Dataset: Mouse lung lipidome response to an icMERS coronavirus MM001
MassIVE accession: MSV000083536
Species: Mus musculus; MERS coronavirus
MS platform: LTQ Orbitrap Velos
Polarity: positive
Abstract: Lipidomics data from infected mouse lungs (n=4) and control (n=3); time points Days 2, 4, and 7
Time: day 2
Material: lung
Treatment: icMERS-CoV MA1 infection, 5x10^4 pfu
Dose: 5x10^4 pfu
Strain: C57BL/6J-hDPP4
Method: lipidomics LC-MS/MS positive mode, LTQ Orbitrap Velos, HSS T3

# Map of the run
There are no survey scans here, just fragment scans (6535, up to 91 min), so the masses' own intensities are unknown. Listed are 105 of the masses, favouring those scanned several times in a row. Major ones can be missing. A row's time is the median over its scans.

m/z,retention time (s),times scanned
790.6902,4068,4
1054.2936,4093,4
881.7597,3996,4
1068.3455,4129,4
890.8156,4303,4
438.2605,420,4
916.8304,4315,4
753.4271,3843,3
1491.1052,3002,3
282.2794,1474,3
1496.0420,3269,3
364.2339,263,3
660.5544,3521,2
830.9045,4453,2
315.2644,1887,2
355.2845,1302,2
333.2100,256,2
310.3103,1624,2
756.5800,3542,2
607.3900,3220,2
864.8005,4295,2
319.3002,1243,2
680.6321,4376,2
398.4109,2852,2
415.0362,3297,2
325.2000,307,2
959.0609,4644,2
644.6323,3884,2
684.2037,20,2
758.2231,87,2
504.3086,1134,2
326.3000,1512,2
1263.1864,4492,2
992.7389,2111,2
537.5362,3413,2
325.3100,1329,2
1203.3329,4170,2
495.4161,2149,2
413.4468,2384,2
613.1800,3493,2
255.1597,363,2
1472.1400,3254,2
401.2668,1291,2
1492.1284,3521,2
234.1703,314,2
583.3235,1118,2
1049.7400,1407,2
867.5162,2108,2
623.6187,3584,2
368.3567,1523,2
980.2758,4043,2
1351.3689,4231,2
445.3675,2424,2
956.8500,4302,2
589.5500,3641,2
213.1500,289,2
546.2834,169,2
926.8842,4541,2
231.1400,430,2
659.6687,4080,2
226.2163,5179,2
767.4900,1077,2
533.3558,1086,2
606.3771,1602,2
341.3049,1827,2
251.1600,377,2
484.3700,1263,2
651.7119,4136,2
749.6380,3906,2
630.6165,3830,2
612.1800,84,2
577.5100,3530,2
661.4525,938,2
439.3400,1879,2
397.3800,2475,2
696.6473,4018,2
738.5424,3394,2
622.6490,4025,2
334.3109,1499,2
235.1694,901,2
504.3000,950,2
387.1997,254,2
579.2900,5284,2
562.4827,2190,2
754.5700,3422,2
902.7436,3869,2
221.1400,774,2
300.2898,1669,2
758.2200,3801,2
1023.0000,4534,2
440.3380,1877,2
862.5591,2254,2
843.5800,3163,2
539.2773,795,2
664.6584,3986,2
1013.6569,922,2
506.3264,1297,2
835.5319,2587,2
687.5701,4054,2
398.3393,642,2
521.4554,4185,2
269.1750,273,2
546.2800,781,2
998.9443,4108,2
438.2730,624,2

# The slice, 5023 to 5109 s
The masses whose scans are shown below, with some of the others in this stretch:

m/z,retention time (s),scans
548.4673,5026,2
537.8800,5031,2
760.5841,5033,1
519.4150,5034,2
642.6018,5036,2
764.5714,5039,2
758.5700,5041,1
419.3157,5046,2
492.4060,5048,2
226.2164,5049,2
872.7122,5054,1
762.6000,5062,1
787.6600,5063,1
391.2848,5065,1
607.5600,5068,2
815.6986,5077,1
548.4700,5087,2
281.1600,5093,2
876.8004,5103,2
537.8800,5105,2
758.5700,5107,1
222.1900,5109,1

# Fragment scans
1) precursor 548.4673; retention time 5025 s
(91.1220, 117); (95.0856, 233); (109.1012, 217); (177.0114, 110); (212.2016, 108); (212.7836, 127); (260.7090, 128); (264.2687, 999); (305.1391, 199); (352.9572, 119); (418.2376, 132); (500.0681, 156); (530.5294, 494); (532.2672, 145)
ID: Ion formula probably C34H62NO4+.

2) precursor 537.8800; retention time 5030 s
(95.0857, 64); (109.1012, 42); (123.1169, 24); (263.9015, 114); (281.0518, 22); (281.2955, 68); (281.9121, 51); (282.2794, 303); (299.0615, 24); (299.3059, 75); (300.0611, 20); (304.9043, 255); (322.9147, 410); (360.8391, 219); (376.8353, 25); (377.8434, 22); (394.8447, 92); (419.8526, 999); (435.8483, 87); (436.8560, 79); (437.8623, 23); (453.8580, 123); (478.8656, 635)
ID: Reads as inorganic or metal-containing ion.

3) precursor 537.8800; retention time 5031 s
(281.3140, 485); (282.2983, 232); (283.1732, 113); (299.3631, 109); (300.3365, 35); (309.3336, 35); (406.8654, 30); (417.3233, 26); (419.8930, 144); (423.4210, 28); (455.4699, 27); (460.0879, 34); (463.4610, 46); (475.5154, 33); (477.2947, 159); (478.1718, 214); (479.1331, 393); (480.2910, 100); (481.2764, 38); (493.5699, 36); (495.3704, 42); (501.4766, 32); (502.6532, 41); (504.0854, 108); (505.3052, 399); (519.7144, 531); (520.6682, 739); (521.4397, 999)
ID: Reads as inorganic or metal-containing ion. This scan alone may not settle the call.

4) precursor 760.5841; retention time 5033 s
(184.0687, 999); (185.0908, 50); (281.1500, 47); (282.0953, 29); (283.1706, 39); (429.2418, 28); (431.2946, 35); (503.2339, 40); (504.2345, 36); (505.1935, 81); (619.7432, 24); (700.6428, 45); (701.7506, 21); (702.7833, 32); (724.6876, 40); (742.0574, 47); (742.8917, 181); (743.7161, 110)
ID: Composition C42H83NO8P+; not identified further. Much of the strong signal is not assigned to this ion.

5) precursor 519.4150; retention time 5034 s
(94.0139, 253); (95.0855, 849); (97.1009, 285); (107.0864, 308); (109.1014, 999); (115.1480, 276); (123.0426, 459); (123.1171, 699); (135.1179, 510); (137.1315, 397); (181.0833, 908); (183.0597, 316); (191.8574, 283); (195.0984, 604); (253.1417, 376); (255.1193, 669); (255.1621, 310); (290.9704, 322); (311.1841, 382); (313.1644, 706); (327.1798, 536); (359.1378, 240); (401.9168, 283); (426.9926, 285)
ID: Low-mass fragments fit 135.1179 C10H15+, 123.1171 C9H15+, 115.1480 C8H19+, 109.1014 C8H13+, 107.0864 C8H11+, 97.1009 C7H13+, 95.0855 C7H11+.

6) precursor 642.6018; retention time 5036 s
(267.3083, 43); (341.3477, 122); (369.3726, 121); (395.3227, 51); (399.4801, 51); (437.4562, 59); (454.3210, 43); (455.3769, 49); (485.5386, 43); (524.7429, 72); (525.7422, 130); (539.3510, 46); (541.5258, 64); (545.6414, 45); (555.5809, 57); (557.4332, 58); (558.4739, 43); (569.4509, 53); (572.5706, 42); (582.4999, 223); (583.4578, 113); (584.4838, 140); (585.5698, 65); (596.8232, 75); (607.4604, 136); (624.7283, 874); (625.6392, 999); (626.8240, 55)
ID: Ion formula probably C39H80NO5+. This ion alone may not settle the call.

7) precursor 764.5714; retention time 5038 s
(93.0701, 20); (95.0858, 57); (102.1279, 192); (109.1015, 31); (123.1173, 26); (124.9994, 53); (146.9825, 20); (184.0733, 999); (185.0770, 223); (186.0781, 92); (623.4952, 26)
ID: Low-mass fragments fit 102.1279 C6H16N+, 95.0858 C7H11+.

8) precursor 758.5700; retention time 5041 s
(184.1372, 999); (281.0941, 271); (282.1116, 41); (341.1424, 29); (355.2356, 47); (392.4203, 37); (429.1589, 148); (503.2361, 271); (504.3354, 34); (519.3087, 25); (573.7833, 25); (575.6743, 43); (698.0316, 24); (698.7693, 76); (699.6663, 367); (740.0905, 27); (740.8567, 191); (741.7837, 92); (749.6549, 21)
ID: Ion formula probably C42H81NO8P+. Likely class: Glycerophospholipids.

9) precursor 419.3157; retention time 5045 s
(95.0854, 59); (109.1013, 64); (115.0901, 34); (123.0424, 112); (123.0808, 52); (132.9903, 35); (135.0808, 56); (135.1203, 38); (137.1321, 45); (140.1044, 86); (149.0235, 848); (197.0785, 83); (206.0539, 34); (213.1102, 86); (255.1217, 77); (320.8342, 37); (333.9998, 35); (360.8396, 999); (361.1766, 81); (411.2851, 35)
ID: C26H43O4+; most likely C26H42O4 as [M+H]+. No structure assigned.

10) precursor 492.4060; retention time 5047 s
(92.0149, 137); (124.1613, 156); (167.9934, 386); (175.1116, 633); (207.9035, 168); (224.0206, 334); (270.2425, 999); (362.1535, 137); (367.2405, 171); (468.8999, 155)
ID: Ion formula probably C30H54NO4+. This scan alone may not settle the call.

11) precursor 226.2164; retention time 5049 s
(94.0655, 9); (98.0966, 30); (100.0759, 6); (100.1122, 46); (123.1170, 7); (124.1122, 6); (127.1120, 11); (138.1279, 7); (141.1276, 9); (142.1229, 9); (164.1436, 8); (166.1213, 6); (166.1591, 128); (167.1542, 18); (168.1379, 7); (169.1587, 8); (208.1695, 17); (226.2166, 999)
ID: C14H28NO+; most likely C14H27NO as [M+H]+. No structure assigned.
Peak assignments: 94.0655: C6H8N+ | 98.0966: C6H12N+ (C8H16O lost) | 100.0759: C5H10NO+ (C9H18 lost) | 100.1122: C6H14N+ (C8H14O lost) | 123.1170: C9H15+ (C5H13NO lost) | 124.1122: C8H14N+ (C6H14O lost) | 127.1120: C8H15O+ (C6H13N lost) | 138.1279: C9H16N+ (C5H12O lost) | 141.1276: C9H17O+ (C5H11N lost) | 142.1229: C8H16NO+ (C6H12 lost) | 164.1436: C11H18N+ | 166.1591: C11H20N+ (C3H8O lost) | 168.1379: C10H18NO+ (C4H10 lost) | 169.1587: C11H21O+ (C3H7N lost) | 226.2166: C14H28NO+ precursor

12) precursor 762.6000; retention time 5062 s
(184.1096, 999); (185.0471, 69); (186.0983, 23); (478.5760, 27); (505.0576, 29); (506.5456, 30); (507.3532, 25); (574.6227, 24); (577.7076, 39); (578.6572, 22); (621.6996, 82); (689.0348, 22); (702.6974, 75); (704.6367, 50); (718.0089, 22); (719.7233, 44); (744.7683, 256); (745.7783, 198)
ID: Ion formula probably C42H85NO8P+. Likely class: Glycerophospholipids.
Peak assignments: 184.1096: C6H19NO3P+

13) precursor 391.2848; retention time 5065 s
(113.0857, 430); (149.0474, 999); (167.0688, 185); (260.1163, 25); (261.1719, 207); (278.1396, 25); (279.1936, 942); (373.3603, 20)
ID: Ion formula probably C24H39O4+. This scan alone may not settle the call. Much of the strong signal is not assigned to this ion.

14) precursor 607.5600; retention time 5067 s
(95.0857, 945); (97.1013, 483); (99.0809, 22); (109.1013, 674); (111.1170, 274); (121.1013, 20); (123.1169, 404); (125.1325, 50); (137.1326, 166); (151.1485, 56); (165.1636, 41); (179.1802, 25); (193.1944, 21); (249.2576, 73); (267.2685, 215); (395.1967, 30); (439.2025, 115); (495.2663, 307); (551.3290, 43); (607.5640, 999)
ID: Low-mass fragments fit 151.1485 C11H19+, 137.1326 C10H17+, 125.1325 C9H17+, 123.1169 C9H15+, 111.1170 C8H15+, 109.1013 C8H13+, 97.1013 C7H13+, 95.0857 C7H11+. Ranked ion formulas (unconfirmed): C39H75O4+ 0.15.

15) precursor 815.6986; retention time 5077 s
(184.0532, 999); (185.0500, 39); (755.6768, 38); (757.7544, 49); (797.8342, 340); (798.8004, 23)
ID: Tentatively the lipid SM 42:1;O2 (C47H95N2O6P, [M+H]+).

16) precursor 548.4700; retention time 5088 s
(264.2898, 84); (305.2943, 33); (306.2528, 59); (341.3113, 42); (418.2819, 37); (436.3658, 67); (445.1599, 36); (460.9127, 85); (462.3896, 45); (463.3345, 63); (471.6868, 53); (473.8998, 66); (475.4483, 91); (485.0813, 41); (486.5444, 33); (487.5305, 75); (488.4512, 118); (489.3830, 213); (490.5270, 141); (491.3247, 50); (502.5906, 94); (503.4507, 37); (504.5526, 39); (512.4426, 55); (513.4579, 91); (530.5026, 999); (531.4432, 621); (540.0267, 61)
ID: Precursor loses NH3 to 531.4432, C2H4O2 to 488.4512.

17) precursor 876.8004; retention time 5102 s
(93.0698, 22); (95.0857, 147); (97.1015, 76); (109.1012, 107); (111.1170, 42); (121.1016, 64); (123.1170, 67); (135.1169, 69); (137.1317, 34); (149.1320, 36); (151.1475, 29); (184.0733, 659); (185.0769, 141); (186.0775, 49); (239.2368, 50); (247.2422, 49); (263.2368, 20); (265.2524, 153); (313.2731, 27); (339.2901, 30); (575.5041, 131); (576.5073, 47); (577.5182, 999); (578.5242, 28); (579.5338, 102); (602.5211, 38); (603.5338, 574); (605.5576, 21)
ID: [M+NH4]+ of TG 52:2, C55H102O6 (rule-based lipid annotation).
Peak assignments: 95.0857: C7H11+ | 97.1015: C7H13+ | 109.1012: C8H13+ | 111.1170: C8H15+ | 121.1016: C9H13+ | 123.1170: C9H15+ | 135.1169: C10H15+ | 239.2368: C16H31O+ | 247.2422: C18H31+ | 265.2524: C18H33O+ | 575.5041: C37H67O4+ | 577.5182: C37H69O4+ | 579.5338: C37H71O4+ | 603.5338: C39H71O4+

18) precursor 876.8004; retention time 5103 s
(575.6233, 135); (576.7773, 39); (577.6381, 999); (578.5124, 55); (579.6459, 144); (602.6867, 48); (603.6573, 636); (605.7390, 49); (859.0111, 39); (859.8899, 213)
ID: Composition C55H106NO6+; not identified further. This scan alone may not settle the call.

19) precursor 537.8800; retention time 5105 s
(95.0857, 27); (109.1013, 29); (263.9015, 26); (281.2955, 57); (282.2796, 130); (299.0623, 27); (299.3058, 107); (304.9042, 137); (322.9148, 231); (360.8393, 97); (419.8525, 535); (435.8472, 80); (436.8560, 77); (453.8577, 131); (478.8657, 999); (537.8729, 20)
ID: Reads as inorganic or metal-containing ion.

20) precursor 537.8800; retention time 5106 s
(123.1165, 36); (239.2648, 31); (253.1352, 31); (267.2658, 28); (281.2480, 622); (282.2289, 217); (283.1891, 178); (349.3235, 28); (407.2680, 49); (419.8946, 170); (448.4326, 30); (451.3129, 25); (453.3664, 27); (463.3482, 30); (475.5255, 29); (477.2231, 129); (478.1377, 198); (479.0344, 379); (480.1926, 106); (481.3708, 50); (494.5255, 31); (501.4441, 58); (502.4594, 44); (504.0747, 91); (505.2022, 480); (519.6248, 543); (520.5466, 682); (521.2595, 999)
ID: Reads as inorganic or metal-containing ion. This scan alone may not settle the call.

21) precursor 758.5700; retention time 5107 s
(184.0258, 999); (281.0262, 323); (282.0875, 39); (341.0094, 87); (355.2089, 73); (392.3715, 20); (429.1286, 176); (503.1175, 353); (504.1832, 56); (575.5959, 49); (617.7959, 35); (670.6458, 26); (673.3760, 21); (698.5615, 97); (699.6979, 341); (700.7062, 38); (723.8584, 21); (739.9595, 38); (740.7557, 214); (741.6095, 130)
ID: Ion formula probably C42H81NO8P+.

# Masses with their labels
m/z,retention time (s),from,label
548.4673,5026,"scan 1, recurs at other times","tentatively C34H62NO4+ (perhaps background, or a peak's tail)"
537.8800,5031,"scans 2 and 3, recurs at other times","probably an inorganic or metal-containing ion (perhaps background, or a peak's tail)"
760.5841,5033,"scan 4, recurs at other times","probably C42H83NO8P+ (the spectrum may be mixed) (perhaps background, or a peak's tail)"
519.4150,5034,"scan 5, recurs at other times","unassigned (perhaps background, or a peak's tail)"
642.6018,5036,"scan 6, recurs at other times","tentatively C39H80NO5+ (perhaps background, or a peak's tail)"
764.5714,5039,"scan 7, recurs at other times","unassigned (perhaps background, or a peak's tail)"
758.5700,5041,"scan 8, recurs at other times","tentatively C42H81NO8P+ (perhaps background, or a peak's tail)"
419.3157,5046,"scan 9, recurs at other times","probably C26H42O4 [M+H]+ (perhaps background, or a peak's tail)"
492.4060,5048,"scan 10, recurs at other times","tentatively C30H54NO4+ (perhaps background, or a peak's tail)"
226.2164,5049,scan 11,probably C14H27NO [M+H]+
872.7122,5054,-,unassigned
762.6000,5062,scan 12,tentatively C42H85NO8P+
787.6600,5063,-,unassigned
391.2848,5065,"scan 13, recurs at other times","tentatively C24H39O4+ (the spectrum may be mixed) (perhaps background, or a peak's tail)"
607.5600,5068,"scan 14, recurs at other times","unassigned (perhaps background, or a peak's tail)"
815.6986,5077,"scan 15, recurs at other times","tentatively SM 42:1;O2, C47H95N2O6P [M+H]+ (perhaps background, or a peak's tail)"
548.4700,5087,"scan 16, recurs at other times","unassigned (perhaps background, or a peak's tail)"
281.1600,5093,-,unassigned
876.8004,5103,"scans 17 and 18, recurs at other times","TG 52:2, C55H102O6 [M+NH4]+ (perhaps background, or a peak's tail)"
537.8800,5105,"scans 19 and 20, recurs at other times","probably an inorganic or metal-containing ion (perhaps background, or a peak's tail)"
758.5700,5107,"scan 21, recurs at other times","tentatively C42H81NO8P+ (perhaps background, or a peak's tail)"
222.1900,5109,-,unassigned